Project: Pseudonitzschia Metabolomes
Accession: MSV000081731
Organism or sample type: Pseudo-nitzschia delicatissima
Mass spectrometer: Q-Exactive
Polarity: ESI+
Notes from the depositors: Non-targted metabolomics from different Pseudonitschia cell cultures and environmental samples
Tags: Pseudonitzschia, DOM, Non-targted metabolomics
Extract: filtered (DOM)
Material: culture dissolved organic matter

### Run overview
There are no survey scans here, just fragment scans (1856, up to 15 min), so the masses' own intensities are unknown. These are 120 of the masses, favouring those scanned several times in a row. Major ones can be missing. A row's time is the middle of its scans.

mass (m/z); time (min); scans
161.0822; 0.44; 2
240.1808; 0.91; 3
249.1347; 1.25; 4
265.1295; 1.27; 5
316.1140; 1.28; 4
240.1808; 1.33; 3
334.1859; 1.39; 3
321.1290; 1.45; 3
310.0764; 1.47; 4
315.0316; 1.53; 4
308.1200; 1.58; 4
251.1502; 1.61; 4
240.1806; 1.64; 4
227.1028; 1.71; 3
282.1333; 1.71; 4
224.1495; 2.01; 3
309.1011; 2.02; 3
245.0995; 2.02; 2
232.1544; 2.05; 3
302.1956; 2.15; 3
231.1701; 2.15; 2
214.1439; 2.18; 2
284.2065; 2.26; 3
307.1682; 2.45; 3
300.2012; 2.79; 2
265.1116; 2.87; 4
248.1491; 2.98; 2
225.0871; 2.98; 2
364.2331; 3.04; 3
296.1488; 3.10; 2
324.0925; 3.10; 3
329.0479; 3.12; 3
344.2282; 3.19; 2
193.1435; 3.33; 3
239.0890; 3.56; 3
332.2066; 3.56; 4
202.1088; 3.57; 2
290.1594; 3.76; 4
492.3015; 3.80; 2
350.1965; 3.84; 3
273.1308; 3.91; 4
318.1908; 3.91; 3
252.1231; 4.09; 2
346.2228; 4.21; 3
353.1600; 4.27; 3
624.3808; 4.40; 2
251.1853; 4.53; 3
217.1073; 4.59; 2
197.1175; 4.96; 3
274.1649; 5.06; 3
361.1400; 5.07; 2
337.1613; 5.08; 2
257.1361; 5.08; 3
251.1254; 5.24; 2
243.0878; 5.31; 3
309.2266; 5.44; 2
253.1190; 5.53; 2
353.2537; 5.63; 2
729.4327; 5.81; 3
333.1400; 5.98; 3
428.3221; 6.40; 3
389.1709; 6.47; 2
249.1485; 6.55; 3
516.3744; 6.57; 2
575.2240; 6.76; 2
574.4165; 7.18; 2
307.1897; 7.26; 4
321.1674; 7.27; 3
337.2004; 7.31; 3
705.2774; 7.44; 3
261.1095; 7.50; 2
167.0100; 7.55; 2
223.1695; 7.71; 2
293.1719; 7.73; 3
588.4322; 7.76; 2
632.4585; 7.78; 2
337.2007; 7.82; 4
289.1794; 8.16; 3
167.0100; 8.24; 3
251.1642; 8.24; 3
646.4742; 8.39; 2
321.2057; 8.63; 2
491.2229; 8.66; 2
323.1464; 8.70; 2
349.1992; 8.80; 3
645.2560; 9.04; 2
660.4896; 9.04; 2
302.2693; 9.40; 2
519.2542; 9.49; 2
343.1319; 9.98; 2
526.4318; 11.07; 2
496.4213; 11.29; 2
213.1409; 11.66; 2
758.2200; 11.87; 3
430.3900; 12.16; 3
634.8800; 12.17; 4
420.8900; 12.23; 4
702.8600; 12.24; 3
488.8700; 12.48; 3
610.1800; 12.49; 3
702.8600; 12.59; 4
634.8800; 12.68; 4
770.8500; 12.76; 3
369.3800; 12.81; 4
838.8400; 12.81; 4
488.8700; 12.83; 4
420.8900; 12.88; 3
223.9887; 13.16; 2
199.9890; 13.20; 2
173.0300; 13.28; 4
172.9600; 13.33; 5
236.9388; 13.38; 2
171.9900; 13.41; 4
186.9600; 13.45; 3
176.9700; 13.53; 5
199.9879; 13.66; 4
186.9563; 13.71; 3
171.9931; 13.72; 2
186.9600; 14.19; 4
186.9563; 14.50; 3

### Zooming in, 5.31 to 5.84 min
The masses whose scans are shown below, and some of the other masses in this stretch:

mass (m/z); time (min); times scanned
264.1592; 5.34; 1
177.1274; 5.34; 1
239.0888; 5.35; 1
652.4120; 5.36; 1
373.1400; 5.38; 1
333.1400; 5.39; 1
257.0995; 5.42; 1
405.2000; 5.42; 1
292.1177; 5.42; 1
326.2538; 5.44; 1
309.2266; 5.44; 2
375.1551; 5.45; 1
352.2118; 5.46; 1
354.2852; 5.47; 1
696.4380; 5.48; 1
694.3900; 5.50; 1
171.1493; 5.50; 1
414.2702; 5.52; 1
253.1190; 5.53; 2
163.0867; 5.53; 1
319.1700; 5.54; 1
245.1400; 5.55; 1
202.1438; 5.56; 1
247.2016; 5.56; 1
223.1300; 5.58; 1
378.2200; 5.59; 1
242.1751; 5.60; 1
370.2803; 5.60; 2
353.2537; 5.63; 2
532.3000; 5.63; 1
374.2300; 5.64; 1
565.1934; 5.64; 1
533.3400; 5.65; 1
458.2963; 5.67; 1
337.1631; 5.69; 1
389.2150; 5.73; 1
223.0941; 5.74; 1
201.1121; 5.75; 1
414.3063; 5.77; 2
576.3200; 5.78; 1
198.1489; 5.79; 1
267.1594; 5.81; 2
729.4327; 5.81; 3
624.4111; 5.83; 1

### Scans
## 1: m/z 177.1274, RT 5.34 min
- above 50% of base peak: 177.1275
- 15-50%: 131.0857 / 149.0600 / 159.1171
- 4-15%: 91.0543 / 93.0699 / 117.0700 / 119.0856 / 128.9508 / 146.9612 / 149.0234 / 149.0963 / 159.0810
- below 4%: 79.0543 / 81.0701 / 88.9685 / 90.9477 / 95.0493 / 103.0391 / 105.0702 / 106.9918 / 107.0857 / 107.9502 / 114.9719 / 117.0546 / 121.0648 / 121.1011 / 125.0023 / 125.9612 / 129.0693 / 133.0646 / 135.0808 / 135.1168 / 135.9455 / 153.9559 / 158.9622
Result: Ion formula C12H17O+; adduct and structure open. Confidence 1.00.
Assigned peaks:
- 81.0701 C6H9+ (loss of C6H8O)
- 91.0543 C7H7+ (loss of C5H10O)
- 93.0699 C7H9+ (loss of C5H8O)
- 95.0493 C6H7O+ (loss of C6H10)
- 105.0702 C8H9+ (loss of C4H8O)
- 107.0857 C8H11+ (loss of C4H6O)
- 117.0700 C9H9+ (loss of C3H8O)
- 119.0856 C9H11+ (loss of C3H6O)
- 121.0648 C8H9O+ (loss of C4H8)
- 121.1011 C9H13+ (loss of C3H4O)
- 131.0857 C10H11+ (loss of C2H6O)
- 135.0808 C9H11O+ (loss of C3H6)
- 149.0963 C10H13O+ (loss of C2H4)
- 159.1171 C12H15+ (loss of H2O)
- 177.1275 precursor

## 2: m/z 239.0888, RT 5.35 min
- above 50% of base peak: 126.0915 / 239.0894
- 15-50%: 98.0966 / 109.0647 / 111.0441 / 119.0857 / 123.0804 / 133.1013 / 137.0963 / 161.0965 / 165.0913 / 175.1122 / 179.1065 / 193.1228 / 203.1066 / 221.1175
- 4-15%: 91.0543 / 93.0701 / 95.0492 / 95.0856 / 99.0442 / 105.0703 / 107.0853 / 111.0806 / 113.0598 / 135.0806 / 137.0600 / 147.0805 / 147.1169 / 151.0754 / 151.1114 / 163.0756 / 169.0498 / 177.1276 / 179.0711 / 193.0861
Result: Ion formula C10H16NaO5+; adduct and structure open. Another ion of the same compound would help confirm this.

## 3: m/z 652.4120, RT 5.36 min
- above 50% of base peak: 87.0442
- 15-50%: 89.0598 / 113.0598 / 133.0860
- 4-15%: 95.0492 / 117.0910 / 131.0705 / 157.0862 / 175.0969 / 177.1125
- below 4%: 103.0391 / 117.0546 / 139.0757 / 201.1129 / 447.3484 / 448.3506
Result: [M+NH4]+ of C28H58O15; best candidate, uncertain: HO-PEG14-OH, OCCOCCOCCOCCOCCOCCOCCOCCOCCOCCOCCOCCOCCOCCO. Confidence 0.69.
Chance of each structure for C28H58O15 [M+NH4]+:
- 0.69 HO-PEG14-OH, OCCOCCOCCOCCOCCOCCOCCOCCOCCOCCOCCOCCOCCOCCO
- 0.31 other
Assigned peaks:
- 87.0442 C4H7O2+
- 89.0598 C4H9O2+
- 95.0492 C6H7O+
- 113.0598 C6H9O2+
- 117.0910 C6H13O2+
- 131.0705 C6H11O3+
- 133.0860 C6H13O3+
- 157.0862 C8H13O3+
- 175.0969 C8H15O4+
- 177.1125 C8H17O4+

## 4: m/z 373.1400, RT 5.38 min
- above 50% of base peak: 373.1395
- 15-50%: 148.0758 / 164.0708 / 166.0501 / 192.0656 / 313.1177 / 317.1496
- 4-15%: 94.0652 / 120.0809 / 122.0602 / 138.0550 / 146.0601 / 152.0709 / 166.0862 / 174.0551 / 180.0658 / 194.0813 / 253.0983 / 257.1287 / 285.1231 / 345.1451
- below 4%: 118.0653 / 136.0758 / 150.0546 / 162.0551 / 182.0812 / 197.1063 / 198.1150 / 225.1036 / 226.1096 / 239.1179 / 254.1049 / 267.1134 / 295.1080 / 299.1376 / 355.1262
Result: Best ion formula, uncertain: C19H21N2O6+. Confidence 0.56.
Assigned peaks:
- 94.0652 C6H8N+
- 118.0653 C8H8N+
- 120.0809 C8H10N+
- 122.0602 C7H8NO+
- 138.0550 C7H8NO2+
- 146.0601 C9H8NO+
- 148.0758 C9H10NO+
- 152.0709 C8H10NO2+
- 162.0551 C9H8NO2+
- 164.0708 C9H10NO2+
- 166.0501 C8H8NO3+
- 166.0862 C9H12NO2+
- 174.0551 C10H8NO2+
- 180.0658 C9H10NO3+
- 182.0812 C9H12NO3+
- 192.0656 C10H10NO3+
- 194.0813 C10H12NO3+
- 225.1036 C14H13N2O+
- 239.1179 C15H15N2O+
- 253.0983 C15H13N2O2+
- 257.1287 C15H17N2O2+
- 267.1134 C16H15N2O2+
- 285.1231 C16H17N2O3+ (loss of C3H4O3)
- 295.1080 C17H15N2O3+ (loss of C2H6O3)
- 313.1177 C17H17N2O4+ (loss of C2H4O2)
- 317.1496 C17H21N2O4+ (loss of C2O2)
- 345.1451 C18H21N2O5+ (loss of CO)
- 373.1395 precursor

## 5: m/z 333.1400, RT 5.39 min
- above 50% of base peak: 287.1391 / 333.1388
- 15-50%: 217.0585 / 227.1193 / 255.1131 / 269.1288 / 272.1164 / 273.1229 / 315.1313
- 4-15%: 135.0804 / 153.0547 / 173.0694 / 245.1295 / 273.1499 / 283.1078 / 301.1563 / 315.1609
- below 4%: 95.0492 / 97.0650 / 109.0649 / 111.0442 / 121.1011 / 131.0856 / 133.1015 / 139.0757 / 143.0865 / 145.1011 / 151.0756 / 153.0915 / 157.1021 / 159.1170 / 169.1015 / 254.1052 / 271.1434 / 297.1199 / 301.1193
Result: Low-mass fragments fit 169.1015 C13H13+, 133.1015 C10H13+, 131.0856 C10H11+, 121.1011 C9H13+, 111.0442 C6H7O2+, 109.0649 C7H9O+, 97.0650 C6H9O+, 95.0492 C6H7O+. No formula scored well. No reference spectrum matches.

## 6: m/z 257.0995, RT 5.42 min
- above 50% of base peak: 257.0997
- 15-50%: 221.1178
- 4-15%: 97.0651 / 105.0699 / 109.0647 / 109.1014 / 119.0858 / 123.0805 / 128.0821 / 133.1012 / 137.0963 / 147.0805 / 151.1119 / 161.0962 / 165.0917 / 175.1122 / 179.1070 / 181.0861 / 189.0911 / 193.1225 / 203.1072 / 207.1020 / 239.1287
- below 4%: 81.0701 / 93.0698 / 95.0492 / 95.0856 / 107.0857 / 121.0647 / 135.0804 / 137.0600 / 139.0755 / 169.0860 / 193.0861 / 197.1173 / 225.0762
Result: Low-mass fragments fit 133.1012 C10H13+, 128.0821 C5H10N3O+, 119.0858 C9H11+, 107.0857 C8H11+, 105.0699 C8H9+, 97.0651 C6H9O+, 95.0856 C7H11+, 95.0492 C6H7O+, 93.0698 C7H9+, 81.0701 C6H9+. No formula scored well. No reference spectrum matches.

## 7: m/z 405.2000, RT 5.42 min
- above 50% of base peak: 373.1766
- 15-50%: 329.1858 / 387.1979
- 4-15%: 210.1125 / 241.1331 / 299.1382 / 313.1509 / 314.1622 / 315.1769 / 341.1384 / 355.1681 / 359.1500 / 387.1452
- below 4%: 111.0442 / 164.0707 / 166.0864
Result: C21H29N2O6+; most likely C21H28N2O6 as [M+H]+. No structure assigned. Confidence 0.77.
Assigned peaks:
- 210.1125 C11H16NO3+
- 241.1331 C15H17N2O+
- 299.1382 C17H19N2O3+
- 329.1858 C19H25N2O3+ (loss of C2H4O3)
- 341.1384 C20H21O5+
- 359.1500 C20H23O6+ (loss of CH6N2)
- 373.1766 C20H25N2O5+ (loss of CH4O)

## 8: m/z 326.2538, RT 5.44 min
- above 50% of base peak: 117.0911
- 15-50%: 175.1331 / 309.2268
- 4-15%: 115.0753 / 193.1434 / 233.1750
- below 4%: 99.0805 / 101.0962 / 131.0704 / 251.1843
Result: [M+NH4]+ of C15H32O6; a weak lead is PPG (5), CC(O)COC(C)COC(C)COC(C)COC(C)CO or something close to it. Confidence 0.57.
Chance of each structure for C15H32O6 [M+NH4]+:
- 0.33 PPG (5), CC(O)COC(C)COC(C)COC(C)COC(C)CO
- 0.22 OCCCOCCCOCCCOCCCOCCCO
- 0.06 CC(O)COCC(C)OCC(C)OCC(C)OCC(C)O (in silico)
- 0.04 CC(O)COC(C)COCC(C)OCC(C)OCC(C)O
- 0.03 CC(O)COCC(C)OC(C)COCC(C)OC(C)CO
- 0.32 other
Assigned peaks:
- 115.0753 C6H11O2+
- 117.0911 C6H13O2+
- 175.1331 C9H19O3+
- 193.1434 C9H21O4+
- 233.1750 C12H25O4+
- 309.2268 C15H33O6+ (loss of NH3)

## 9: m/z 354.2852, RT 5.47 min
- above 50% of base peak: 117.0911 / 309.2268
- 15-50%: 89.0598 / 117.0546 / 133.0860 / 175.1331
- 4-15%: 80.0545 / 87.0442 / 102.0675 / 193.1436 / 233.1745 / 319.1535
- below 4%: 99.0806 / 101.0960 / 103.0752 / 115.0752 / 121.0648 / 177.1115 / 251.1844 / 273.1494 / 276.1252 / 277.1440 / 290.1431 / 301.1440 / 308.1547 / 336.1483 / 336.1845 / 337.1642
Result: Best ion formula, uncertain: C17H40NO6+. Confidence 0.59.
Assigned peaks:
- 87.0442 C4H7O2+
- 89.0598 C4H9O2+
- 117.0546 C5H9O3+
- 117.0911 C6H13O2+
- 133.0860 C6H13O3+
- 175.1331 C9H19O3+
- 193.1436 C9H21O4+
- 309.2268 C15H33O6+ (loss of C2H7N)

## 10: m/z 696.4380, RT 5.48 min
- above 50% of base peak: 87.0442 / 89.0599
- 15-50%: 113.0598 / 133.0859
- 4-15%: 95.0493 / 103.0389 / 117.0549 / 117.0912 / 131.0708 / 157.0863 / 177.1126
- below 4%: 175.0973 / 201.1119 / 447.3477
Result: [M+NH4]+ of C30H62O16; best candidate, uncertain: HO-PEG15-OH, OCCOCCOCCOCCOCCOCCOCCOCCOCCOCCOCCOCCOCCOCCOCCO. Confidence 0.54.
Chance of each structure for C30H62O16 [M+NH4]+:
- 0.54 HO-PEG15-OH, OCCOCCOCCOCCOCCOCCOCCOCCOCCOCCOCCOCCOCCOCCOCCO
- 0.03 COC(COCCOCCOCCOCCOCCOCCOCCOCCOCCOCCOCCOCCOCCO)OC (in silico)
- 0.43 other
Assigned peaks:
- 87.0442 C4H7O2+
- 89.0599 C4H9O2+
- 95.0493 C6H7O+
- 103.0389 C4H7O3+
- 113.0598 C6H9O2+
- 117.0549 C5H9O3+
- 117.0912 C6H13O2+
- 131.0708 C6H11O3+
- 133.0859 C6H13O3+
- 157.0863 C8H13O3+
- 177.1126 C8H17O4+

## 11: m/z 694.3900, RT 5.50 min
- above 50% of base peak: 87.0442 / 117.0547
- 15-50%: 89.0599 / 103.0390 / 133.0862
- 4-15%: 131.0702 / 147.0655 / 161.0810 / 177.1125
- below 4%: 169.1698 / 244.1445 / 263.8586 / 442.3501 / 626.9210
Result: [M+NH4]+ of C29H56O17; best candidate, uncertain: COC(=O)COCCOCCOCCOCCOCCOCCOCCOCCOCCOCCOCCOCCOCC(=O)O. Confidence 0.61.
Chance of each structure for C29H56O17 [M+NH4]+:
- 0.61 COC(=O)COCCOCCOCCOCCOCCOCCOCCOCCOCCOCCOCCOCCOCC(=O)O
- 0.39 other
Assigned peaks:
- 87.0442 C4H7O2+
- 89.0599 C4H9O2+
- 103.0390 C4H7O3+
- 117.0547 C5H9O3+
- 131.0702 C6H11O3+
- 133.0862 C6H13O3+
- 147.0655 C6H11O4+
- 161.0810 C7H13O4+
- 177.1125 C8H17O4+

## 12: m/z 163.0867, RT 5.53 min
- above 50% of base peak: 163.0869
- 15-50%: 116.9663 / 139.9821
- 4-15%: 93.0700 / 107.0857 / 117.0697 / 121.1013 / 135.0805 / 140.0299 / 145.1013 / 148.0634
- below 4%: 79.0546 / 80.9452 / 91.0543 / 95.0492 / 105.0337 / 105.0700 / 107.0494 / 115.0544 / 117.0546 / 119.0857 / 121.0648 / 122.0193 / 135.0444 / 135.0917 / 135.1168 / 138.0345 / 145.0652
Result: Best ion formula, uncertain: C9H11N2O+.

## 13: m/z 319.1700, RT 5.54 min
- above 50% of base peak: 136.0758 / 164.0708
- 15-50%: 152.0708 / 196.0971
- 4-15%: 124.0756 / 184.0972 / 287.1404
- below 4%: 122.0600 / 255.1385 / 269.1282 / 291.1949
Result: No formula scored well. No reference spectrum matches.

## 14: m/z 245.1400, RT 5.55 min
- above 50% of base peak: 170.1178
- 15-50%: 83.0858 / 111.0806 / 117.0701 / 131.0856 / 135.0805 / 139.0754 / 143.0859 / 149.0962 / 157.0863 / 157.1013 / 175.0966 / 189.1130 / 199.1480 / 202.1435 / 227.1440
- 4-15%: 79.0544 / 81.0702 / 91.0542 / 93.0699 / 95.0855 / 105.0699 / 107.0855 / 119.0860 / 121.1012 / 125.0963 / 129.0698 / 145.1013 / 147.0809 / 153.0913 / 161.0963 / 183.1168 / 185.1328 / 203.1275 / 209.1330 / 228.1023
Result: C12H21O5+; most likely C12H20O5 as [M+H]+. No structure assigned. Confidence 0.83.
Assigned peaks:
- 79.0544 C6H7+
- 81.0702 C6H9+
- 83.0858 C6H11+
- 91.0542 C7H7+
- 93.0699 C7H9+
- 95.0855 C7H11+
- 105.0699 C8H9+
- 107.0855 C8H11+
- 111.0806 C7H11O+
- 117.0701 C9H9+
- 119.0860 C9H11+
- 121.1012 C9H13+
- 125.0963 C8H13O+
- 129.0698 C10H9+
- 131.0856 C10H11+
- 135.0805 C9H11O+
- 139.0754 C8H11O2+
- 143.0859 C11H11+
- 145.1013 C11H13+
- 147.0809 C10H11O+
- 149.0962 C10H13O+
- 153.0913 C9H13O2+ (loss of C3H8O3)
- 157.0863 C8H13O3+ (loss of C4H8O2)
- 161.0963 C11H13O+
- 175.0966 C8H15O4+ (loss of C4H6O)
- 189.1130 C9H17O4+ (loss of C3H4O)
- 203.1275 C10H19O4+ (loss of C2H2O)

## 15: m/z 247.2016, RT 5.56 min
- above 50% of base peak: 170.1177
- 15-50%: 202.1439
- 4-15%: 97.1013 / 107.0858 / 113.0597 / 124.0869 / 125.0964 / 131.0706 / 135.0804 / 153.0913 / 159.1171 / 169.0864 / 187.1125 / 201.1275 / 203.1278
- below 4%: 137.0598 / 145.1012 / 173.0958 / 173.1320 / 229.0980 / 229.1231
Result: Best ion formula, uncertain: C12H27N2O3+. Confidence 0.63.
Assigned peaks:
- 97.1013 C7H13+
- 107.0858 C8H11+
- 113.0597 C6H9O2+
- 125.0964 C8H13O+
- 131.0706 C6H11O3+
- 135.0804 C9H11O+
- 170.1177 C9H16NO2+
- 202.1439 C10H20NO3+ (loss of C2H7N)

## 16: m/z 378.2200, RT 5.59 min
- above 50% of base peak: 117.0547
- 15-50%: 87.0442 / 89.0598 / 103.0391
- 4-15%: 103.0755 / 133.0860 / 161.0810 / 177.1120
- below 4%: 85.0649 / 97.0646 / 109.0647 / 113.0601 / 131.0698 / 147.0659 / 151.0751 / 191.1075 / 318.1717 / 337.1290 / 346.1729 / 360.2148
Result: Low-mass fragments fit 133.0860 C6H13O3+, 117.0547 C5H9O3+, 103.0755 C5H11O2+, 103.0391 C4H7O3+, 89.0598 C4H9O2+, 87.0442 C4H7O2+. Commonly read as 89.0598 (polyethylene glycol unit), though other structures fit. No formula scored well. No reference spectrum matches.

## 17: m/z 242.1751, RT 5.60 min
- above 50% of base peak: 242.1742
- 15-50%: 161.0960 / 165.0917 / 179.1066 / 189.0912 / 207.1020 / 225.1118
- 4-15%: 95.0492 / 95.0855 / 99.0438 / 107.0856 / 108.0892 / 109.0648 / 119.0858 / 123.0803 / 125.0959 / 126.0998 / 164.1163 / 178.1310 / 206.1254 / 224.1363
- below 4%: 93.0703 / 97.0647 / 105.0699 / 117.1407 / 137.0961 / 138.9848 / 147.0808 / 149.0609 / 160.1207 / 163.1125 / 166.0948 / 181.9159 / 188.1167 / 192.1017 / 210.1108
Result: Best ion formula, uncertain: C13H24NO3+. Confidence 0.89.
Assigned peaks:
- 93.0703 C7H9+
- 95.0492 C6H7O+
- 95.0855 C7H11+
- 97.0647 C6H9O+
- 99.0438 C5H7O2+
- 105.0699 C8H9+
- 107.0856 C8H11+
- 109.0648 C7H9O+
- 119.0858 C9H11+
- 123.0803 C8H11O+
- 125.0959 C8H13O+
- 137.0961 C9H13O+
- 147.0808 C10H11O+
- 161.0960 C11H13O+
- 163.1125 C11H15O+
- 165.0917 C10H13O2+
- 179.1066 C11H15O2+
- 242.1742 precursor

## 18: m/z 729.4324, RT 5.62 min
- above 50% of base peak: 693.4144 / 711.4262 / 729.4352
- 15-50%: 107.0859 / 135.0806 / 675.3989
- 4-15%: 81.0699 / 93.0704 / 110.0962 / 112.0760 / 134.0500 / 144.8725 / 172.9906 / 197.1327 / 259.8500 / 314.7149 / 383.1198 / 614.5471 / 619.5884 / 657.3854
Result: C40H61N2O10+; most likely C40H60N2O10 as [M+H]+. No structure assigned. This scan alone may not settle the call. Confidence 0.71.
Assigned peaks:
- 81.0699 C6H9+
- 93.0704 C7H9+
- 107.0859 C8H11+
- 110.0962 C7H12N+
- 112.0760 C6H10NO+
- 135.0806 C9H11O+
- 197.1327 C15H17+
- 383.1198 C27H15N2O+
- 693.4144 C40H57N2O8+ (loss of 2 H2O)
- 729.4352 precursor

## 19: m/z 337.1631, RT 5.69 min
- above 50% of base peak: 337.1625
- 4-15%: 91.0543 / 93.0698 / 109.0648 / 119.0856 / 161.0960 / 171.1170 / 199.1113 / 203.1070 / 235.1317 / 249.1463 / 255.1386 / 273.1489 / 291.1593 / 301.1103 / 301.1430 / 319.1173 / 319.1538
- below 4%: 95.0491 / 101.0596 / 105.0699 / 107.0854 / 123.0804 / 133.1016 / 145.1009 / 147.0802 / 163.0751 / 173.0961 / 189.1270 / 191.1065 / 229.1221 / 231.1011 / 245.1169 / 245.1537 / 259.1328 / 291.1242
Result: Precursor loses H2O to 319.1538, 2 H2O to 301.1430. Formula candidates: C18H25O6+ 0.74. Top candidate: [M+H]+ of C18H24O6. If C18H25O6+: fragment formulas: 319.1538 C18H23O5+, 301.1430 C18H21O4+, 291.1593 C17H23O4+, 291.1242 C16H19O5+, 273.1489 C17H21O3+, 259.1328 C16H19O3+, 255.1386 C17H19O2+, 245.1537 C16H21O2+, 245.1169 C15H17O3+, 231.1011 C14H15O3+, 229.1221 C15H17O2+, 203.1070 C13H15O2+, 199.1113 C14H15O+, 191.1065 C12H15O2+, 189.1270 C13H17O+, 173.0961 C12H13O+, 171.1170 C13H15+, 163.0751 C10H11O2+, 161.0960 C11H13O+, 147.0802 C10H11O+, 145.1009 C11H13+, 133.1016 C10H13+, 123.0804 C8H11O+, 119.0856 C9H11+, 109.0648 C7H9O+, 107.0854 C8H11+, 105.0699 C8H9+, 101.0596 C5H9O2+, 95.0491 C6H7O+, 93.0698 C7H9+, 91.0543 C7H7+. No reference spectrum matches. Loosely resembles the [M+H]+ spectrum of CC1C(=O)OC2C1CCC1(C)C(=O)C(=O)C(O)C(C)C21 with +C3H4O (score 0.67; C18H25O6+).

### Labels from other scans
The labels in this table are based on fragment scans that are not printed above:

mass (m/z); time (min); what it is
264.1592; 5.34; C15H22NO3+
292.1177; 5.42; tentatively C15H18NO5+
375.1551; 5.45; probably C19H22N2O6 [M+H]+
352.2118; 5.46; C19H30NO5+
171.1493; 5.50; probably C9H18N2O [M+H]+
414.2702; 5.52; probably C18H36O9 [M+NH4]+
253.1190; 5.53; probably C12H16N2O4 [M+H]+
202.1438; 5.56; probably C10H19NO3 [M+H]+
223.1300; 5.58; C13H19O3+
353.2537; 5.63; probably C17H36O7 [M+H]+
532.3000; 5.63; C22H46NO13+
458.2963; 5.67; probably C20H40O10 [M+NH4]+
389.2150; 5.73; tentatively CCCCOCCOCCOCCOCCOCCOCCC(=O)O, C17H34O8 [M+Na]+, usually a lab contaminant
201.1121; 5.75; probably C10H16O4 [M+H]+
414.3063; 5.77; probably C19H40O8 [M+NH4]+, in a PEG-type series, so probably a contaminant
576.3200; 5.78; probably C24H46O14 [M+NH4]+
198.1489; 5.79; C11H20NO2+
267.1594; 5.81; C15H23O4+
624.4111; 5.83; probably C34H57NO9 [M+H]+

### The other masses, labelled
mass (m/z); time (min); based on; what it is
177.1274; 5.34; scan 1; C12H17O+
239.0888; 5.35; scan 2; probably C10H16NaO5+
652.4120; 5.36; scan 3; tentatively HO-PEG14-OH, C28H58O15 [M+NH4]+, usually a lab contaminant
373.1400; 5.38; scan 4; tentatively C19H21N2O6+
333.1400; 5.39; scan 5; unassigned
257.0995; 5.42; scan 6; unassigned
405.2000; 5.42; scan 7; probably C21H28N2O6 [M+H]+
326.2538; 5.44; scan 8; tentatively PPG (5) or an isomer, C15H32O6 [M+NH4]+, usually a lab contaminant
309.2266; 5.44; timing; probably [M+H]+ of the molecule that gives 326.2538 (tentatively PPG (5) or an isomer), usually a lab contaminant
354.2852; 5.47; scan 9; tentatively C17H40NO6+
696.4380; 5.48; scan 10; tentatively HO-PEG15-OH, C30H62O16 [M+NH4]+, usually a lab contaminant
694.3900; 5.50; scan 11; tentatively COC(=O)COCCOCCOCCOCCOCCOCCOCCOCCOCCOCCOCCOCCOCC(=O)O, C29H56O17 [M+NH4]+, usually a lab contaminant
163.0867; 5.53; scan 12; tentatively C9H11N2O+
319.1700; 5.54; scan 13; unassigned
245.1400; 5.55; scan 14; probably C12H20O5 [M+H]+
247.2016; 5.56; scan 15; tentatively C12H27N2O3+
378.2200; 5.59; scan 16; unassigned
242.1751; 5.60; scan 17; tentatively C13H24NO3+
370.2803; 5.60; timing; probably [M+NH4]+ of the molecule that gives 353.2537 (C17H36O7)
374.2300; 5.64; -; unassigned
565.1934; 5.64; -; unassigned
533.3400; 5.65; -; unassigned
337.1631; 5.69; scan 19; unassigned
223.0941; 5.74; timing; probably [M+Na]+ of the molecule that gives 201.1121 (C10H16O4)
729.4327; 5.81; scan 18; probably C40H60N2O10 [M+H]+

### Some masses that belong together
- At 5.44 min, 2 masses probably come from one molecule, tentatively PPG (5) or an isomer (C15H32O6), usually a lab contaminant: 326.2538 [M+NH4]+ and 309.2266 [M+H]+.
- At 5.63 min, 2 masses probably come from one molecule, C17H36O7: 353.2537 [M+H]+ and 370.2803 [M+NH4]+.
- At 5.75 min, 2 masses probably come from one molecule, C10H16O4: 201.1121 [M+H]+ and 223.0941 [M+Na]+.